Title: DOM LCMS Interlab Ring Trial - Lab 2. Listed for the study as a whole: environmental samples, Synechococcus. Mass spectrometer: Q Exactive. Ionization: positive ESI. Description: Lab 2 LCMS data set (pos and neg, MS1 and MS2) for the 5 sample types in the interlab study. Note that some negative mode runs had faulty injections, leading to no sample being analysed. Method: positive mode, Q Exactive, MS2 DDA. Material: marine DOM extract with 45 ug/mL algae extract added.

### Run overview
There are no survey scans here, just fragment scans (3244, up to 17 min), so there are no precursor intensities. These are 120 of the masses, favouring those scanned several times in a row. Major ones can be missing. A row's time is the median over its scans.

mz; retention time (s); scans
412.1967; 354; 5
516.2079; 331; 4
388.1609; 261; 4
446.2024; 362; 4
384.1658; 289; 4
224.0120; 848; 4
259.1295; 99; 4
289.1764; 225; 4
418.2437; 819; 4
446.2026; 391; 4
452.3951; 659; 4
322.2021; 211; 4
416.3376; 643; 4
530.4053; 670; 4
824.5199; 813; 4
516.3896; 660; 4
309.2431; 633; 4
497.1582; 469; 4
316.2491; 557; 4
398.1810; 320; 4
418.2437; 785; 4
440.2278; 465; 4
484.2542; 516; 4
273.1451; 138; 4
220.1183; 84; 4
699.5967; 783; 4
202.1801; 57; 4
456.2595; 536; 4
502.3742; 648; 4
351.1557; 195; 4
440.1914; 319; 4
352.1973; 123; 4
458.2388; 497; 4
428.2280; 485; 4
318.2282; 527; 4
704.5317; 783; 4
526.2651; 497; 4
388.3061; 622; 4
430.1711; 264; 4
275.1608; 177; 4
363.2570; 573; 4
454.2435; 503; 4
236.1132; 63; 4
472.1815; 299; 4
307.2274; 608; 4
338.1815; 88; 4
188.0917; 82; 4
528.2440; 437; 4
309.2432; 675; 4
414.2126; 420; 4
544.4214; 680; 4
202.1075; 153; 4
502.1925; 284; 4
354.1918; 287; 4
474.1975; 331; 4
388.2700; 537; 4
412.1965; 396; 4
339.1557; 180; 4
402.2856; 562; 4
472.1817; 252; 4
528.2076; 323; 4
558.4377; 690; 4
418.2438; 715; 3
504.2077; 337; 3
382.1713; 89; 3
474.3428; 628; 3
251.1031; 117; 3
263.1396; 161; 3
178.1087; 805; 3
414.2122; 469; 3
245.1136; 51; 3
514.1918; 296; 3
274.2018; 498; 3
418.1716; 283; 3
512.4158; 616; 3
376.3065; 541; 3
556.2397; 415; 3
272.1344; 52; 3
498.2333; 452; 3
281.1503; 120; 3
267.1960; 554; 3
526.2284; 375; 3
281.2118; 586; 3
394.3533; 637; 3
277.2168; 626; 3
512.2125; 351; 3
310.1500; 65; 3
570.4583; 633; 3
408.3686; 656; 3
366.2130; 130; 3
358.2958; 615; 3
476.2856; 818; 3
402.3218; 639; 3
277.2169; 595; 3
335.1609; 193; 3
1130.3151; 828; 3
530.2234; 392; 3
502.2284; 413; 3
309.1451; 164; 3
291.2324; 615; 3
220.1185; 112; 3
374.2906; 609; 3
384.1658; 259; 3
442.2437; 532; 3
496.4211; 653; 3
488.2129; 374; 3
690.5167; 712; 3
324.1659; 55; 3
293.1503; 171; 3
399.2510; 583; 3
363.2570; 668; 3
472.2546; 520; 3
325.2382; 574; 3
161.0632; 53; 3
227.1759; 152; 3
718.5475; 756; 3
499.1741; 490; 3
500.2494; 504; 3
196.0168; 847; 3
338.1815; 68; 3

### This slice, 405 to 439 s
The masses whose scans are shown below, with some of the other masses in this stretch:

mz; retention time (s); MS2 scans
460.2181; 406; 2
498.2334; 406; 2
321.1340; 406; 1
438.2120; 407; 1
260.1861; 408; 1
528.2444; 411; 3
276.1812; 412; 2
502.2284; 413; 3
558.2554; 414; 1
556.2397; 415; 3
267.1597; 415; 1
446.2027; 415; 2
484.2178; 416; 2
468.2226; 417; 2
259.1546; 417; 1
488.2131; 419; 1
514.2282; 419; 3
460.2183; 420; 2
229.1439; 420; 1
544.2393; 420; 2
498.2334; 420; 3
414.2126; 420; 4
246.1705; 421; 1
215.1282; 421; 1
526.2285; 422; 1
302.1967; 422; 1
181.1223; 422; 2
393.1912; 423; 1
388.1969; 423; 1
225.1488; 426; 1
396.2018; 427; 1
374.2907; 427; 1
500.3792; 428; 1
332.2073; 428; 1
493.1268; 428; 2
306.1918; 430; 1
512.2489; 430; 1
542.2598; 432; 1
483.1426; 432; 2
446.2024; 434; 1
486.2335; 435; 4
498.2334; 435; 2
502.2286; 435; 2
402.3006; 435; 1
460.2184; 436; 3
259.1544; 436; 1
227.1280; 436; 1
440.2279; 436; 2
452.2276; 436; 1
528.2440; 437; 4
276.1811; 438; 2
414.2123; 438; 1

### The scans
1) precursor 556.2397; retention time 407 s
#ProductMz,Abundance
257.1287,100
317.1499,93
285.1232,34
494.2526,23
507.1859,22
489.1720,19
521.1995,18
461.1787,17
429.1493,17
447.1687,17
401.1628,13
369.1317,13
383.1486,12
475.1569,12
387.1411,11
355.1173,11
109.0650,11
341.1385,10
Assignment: By mass alone: 109.0650 C7H9O+.

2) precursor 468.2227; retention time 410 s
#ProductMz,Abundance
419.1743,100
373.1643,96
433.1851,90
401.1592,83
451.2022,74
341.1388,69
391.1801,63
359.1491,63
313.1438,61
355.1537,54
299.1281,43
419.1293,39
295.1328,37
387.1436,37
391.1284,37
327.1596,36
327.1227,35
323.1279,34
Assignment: C23H34NO9+; most likely C23H30O9 as [M+NH4]+. No structure assigned.

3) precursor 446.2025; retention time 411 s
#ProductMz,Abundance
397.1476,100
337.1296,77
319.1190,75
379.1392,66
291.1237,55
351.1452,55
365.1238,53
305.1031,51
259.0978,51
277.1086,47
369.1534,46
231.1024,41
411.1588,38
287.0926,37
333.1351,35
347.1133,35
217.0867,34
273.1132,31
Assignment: C20H32NO10+; most likely C20H28O10 as [M+NH4]+. No structure assigned. (p = 0.95).
Peak formulas, by exact mass:
- 217.0867: C13H13O3+
- 231.1024: C14H15O3+
- 319.1190: C17H19O6+
- 337.1296: C17H21O7+
- 347.1133: C18H19O7+
- 351.1452: C18H23O7+
- 365.1238: C18H21O8+
- 369.1534: C18H25O8+ loss of C2H7NO2
- 379.1392: C19H23O8+

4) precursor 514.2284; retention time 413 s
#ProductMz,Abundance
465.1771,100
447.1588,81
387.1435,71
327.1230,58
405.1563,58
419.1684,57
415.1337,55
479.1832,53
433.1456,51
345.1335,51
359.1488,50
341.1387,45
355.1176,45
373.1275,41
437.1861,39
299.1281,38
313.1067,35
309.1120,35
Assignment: Tentative composition C24H36NO11+.

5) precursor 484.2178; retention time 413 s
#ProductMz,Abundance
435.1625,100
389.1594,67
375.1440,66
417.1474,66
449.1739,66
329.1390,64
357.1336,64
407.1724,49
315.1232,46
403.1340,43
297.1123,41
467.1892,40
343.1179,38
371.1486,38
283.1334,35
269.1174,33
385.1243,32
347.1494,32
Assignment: C23H34NO10+; most likely C23H30O10 as [M+NH4]+. No structure assigned.

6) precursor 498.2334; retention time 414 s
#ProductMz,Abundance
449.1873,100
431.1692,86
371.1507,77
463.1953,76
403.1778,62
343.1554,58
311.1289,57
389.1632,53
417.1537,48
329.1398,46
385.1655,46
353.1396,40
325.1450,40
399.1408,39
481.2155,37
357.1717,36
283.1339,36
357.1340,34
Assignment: Tentative composition C24H36NO10+.

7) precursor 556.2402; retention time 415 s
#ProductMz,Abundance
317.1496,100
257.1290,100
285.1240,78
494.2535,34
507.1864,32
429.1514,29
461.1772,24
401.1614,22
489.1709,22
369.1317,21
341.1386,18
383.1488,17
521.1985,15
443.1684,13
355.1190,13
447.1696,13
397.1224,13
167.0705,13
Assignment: Tentative composition C26H38NO12+. This spectrum alone may not be enough to confirm it.

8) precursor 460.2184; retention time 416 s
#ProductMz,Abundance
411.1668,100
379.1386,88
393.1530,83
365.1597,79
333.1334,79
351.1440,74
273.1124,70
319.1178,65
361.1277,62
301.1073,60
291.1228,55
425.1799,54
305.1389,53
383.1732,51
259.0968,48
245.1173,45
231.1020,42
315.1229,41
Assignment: C21H34NO10+; most likely C21H30O10 as [M+NH4]+. No structure assigned. (p = 0.89).
Peak formulas, by exact mass:
- 231.1020: C14H15O3+
- 245.1173: C15H17O3+
- 315.1229: C18H19O5+
- 333.1334: C18H21O6+
- 351.1440: C18H23O7+
- 361.1277: C19H21O7+
- 365.1597: C19H25O7+
- 379.1386: C19H23O8+
- 393.1530: C20H25O8+
- 411.1668: C20H27O9+
- 425.1799: C21H29O9+ loss of H2O + NH3

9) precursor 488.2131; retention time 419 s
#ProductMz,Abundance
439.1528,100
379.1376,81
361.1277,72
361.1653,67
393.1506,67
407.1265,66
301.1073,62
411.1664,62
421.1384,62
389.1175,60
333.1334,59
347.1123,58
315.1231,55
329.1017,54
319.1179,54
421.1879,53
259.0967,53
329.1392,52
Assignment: Tentative composition C22H34NO11+. This spectrum alone may not be enough to confirm it.

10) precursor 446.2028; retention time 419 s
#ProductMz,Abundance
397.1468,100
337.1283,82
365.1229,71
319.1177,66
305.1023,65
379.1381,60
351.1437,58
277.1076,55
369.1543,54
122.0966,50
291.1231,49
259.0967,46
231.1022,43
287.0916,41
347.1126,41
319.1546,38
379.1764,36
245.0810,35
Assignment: Composition C20H32NO10+; not identified further. (p = 0.99).
Peak formulas, by exact mass:
- 231.1022: C14H15O3+
- 245.0810: C14H13O4+
- 319.1177: C17H19O6+
- 319.1546: C18H23O5+
- 337.1283: C17H21O7+
- 347.1126: C18H19O7+
- 351.1437: C18H23O7+
- 365.1229: C18H21O8+
- 369.1543: C18H25O8+ loss of C2H7NO2
- 379.1381: C19H23O8+

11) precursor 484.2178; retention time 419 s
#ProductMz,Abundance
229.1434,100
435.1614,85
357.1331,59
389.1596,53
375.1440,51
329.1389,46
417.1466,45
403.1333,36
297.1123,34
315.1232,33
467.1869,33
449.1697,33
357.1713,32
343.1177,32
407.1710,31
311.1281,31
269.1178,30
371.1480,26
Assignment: C23H34NO10+; most likely C23H30O10 as [M+NH4]+. No structure assigned. This scan alone may not settle the call. (p = 0.92).
Peak formulas, by exact mass:
- 229.1434: C12H21O4+
- 357.1331: C20H21O6+
- 357.1713: C21H25O5+
- 371.1480: C21H23O6+
- 375.1440: C20H23O7+
- 389.1596: C21H25O7+
- 407.1710: C21H27O8+ loss of C2H7NO2

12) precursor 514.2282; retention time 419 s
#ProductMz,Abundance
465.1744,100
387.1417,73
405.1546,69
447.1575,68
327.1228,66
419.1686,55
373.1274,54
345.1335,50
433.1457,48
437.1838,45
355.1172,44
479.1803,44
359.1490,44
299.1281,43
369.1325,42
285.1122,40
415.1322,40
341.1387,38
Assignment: Tentative composition C24H36NO11+.

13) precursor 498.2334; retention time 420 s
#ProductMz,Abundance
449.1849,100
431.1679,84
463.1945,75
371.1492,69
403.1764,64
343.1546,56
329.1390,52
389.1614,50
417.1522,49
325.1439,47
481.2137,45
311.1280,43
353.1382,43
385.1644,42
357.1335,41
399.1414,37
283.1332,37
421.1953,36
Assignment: Tentative composition C24H36NO10+.

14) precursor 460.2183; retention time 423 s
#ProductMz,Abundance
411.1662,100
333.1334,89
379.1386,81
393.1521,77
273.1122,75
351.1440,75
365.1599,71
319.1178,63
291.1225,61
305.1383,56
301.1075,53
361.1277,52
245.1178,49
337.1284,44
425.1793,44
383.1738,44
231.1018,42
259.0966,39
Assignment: C21H34NO10+; most likely C21H30O10 as [M+NH4]+. No structure assigned. (p = 0.89).
Peak formulas, by exact mass:
- 231.1018: C14H15O3+
- 245.1178: C15H17O3+
- 333.1334: C18H21O6+
- 351.1440: C18H23O7+
- 361.1277: C19H21O7+
- 365.1599: C19H25O7+
- 379.1386: C19H23O8+
- 411.1662: C20H27O9+
- 425.1793: C21H29O9+ loss of H2O + NH3

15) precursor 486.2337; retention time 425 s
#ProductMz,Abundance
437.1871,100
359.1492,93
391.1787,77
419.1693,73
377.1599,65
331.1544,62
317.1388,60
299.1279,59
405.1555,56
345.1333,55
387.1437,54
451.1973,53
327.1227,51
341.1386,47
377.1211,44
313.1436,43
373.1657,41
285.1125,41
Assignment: Composition C23H36NO10+; not identified further. Much of the strong signal is not assigned to this ion.

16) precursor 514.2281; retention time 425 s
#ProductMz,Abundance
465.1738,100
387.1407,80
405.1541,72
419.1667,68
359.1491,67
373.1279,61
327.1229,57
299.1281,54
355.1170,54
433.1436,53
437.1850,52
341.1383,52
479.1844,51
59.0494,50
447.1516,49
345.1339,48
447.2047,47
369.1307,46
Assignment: Tentative composition C24H36NO11+. This scan alone may not settle the call.

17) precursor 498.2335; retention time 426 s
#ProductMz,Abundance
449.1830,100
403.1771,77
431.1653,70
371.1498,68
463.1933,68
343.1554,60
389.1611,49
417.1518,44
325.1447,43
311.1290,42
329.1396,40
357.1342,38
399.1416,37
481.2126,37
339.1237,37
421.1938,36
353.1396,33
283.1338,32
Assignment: Tentative composition C24H36NO10+.

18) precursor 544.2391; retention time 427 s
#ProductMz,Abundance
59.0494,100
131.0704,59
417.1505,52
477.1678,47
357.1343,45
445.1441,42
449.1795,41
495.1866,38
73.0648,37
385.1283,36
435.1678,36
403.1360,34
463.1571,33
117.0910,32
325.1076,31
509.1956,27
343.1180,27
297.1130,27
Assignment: By mass alone: 131.0704 C6H11O3+, 117.0910 C6H13O2+, 73.0648 C4H9O+, 59.0494 C3H7O+.

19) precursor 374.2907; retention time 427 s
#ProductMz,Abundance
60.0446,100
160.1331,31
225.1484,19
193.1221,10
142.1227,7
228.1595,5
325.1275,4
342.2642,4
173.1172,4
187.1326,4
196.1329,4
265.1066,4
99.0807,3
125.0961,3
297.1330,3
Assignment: C20H40NO5+; most likely C20H39NO5 as [M+H]+. No structure assigned. (p = 0.76).
Peak formulas, by exact mass:
- 60.0446: C2H6NO+
- 142.1227: C8H16NO+
- 160.1331: C8H18NO2+
- 193.1221: C12H17O2+
- 228.1595: C12H22NO3+
- 342.2642: C19H36NO4+ loss of CH4O

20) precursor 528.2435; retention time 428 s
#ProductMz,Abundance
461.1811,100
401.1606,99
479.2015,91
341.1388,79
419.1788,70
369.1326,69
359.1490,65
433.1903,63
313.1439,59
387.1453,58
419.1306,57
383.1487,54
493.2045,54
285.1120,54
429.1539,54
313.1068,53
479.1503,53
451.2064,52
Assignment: Tentative composition C25H38NO11+.

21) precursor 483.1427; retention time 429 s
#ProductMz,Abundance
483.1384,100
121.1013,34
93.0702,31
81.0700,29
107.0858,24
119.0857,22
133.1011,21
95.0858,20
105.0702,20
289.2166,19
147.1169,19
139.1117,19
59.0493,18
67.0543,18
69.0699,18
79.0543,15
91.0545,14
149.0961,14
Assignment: By mass alone: 149.0961 C10H13O+, 147.1169 C11H15+, 139.1117 C9H15O+, 133.1011 C10H13+, 121.1013 C9H13+, 119.0857 C9H11+, 107.0858 C8H11+, 105.0702 C8H9+, 95.0858 C7H11+, 93.0702 C7H9+, 91.0545 C7H7+, 81.0700 C6H9+, 79.0543 C6H7+, 69.0699 C5H9+, 67.0543 C5H7+, 59.0493 C3H7O+. Often a marker: 91.0545 (benzyl or tropylium); isomers are possible. Candidate ion formulas, none certain: C29H23O7+, score 0.10. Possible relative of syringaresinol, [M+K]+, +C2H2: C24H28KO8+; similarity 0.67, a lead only.

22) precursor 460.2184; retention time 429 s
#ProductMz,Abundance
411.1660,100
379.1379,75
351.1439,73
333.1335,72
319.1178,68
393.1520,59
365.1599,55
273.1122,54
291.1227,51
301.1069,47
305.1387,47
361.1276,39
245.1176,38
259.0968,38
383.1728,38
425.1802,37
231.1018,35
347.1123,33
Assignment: C21H34NO10+; most likely C21H30O10 as [M+NH4]+. No structure assigned. (p = 0.89).
Peak formulas, by exact mass:
- 231.1018: C14H15O3+
- 245.1176: C15H17O3+
- 333.1335: C18H21O6+
- 347.1123: C18H19O7+
- 351.1439: C18H23O7+
- 361.1276: C19H21O7+
- 365.1599: C19H25O7+
- 379.1379: C19H23O8+
- 411.1660: C20H27O9+
- 425.1802: C21H29O9+ loss of H2O + NH3

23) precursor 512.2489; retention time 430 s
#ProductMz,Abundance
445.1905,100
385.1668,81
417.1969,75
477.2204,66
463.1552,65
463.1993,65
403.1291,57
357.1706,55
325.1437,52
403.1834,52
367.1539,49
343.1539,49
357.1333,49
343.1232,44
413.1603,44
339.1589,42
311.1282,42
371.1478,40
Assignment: Tentative composition C25H38NO10+. This scan alone may not settle the call. Much of the strong signal is not assigned to this ion.

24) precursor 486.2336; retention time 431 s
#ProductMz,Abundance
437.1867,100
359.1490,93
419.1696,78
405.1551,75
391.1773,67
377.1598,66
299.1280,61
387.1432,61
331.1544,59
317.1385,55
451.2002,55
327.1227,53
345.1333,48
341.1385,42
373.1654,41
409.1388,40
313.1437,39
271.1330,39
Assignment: Composition C23H36NO10+; not identified further. Much of the strong signal is not assigned to this ion.

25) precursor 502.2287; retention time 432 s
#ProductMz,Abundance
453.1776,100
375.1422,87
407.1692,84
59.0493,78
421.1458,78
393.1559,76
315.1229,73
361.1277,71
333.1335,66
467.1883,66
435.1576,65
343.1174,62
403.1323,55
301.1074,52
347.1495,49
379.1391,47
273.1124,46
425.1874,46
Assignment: Likely calcium adduct ion: CaC18H39N4O8Na+. (p = 0.50)

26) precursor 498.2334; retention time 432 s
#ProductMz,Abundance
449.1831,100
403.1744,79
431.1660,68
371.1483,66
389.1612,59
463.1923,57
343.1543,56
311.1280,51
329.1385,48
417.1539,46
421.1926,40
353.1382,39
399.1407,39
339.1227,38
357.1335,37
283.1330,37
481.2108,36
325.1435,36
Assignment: C24H36NO10+; most likely C24H32O10 as [M+NH4]+. No structure assigned.

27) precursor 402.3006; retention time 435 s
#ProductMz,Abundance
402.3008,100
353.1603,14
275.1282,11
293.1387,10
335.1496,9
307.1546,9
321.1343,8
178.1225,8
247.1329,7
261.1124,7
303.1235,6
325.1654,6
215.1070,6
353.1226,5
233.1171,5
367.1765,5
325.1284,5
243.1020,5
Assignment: Not annotated.

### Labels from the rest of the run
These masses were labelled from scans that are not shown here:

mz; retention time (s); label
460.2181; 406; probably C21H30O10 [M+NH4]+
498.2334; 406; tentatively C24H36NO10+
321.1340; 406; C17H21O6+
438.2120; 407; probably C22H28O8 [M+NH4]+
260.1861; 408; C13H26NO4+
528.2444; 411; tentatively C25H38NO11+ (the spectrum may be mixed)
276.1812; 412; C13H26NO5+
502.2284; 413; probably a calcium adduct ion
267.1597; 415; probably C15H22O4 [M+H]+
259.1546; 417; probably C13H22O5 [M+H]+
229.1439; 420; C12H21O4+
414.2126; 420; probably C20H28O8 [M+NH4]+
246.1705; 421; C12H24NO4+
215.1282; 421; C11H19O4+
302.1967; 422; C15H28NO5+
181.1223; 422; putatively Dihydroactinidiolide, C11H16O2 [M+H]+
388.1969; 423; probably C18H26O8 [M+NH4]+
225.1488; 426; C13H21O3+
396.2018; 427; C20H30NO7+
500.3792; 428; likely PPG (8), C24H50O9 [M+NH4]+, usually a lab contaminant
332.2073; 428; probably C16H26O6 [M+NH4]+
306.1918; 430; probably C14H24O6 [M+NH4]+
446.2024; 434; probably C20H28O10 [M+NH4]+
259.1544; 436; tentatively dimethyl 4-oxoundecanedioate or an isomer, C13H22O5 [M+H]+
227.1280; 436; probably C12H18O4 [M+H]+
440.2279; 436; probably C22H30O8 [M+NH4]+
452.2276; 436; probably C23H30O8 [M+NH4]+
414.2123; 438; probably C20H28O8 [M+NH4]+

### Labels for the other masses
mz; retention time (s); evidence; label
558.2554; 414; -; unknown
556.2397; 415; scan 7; tentatively C26H38NO12+
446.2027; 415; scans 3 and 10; probably C20H28O10 [M+NH4]+
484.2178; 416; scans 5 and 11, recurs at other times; probably C23H30O10 [M+NH4]+ (perhaps background, or a peak's tail)
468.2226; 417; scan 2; probably C23H30O9 [M+NH4]+
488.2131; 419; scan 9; tentatively C22H34NO11+
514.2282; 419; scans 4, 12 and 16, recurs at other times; tentatively C24H36NO11+ (perhaps background, or a peak's tail)
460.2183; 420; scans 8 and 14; probably C21H30O10 [M+NH4]+
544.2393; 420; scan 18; unknown
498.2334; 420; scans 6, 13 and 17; tentatively C24H36NO10+
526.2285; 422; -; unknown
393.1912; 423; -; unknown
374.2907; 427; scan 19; probably C20H39NO5 [M+H]+
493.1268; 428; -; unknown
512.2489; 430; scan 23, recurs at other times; tentatively C25H38NO10+ (the spectrum may be mixed) (perhaps background, or a peak's tail)
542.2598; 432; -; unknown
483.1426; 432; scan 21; unknown
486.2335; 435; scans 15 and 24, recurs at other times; probably C23H36NO10+ (the spectrum may be mixed) (perhaps background, or a peak's tail)
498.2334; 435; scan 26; probably C24H32O10 [M+NH4]+
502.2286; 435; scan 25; probably a calcium adduct ion
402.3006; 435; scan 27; unknown
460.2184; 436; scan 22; probably C21H30O10 [M+NH4]+
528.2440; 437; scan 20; tentatively C25H38NO11+
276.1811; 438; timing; probably [M+NH4]+ of the molecule that gives 259.1544 (tentatively dimethyl 4-oxoundecanedioate or an isomer)

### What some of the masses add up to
- At 436 s, 2 masses probably come from one molecule, tentatively dimethyl 4-oxoundecanedioate or an isomer (C13H22O5): 259.1544 [M+H]+ and 276.1811 [M+NH4]+.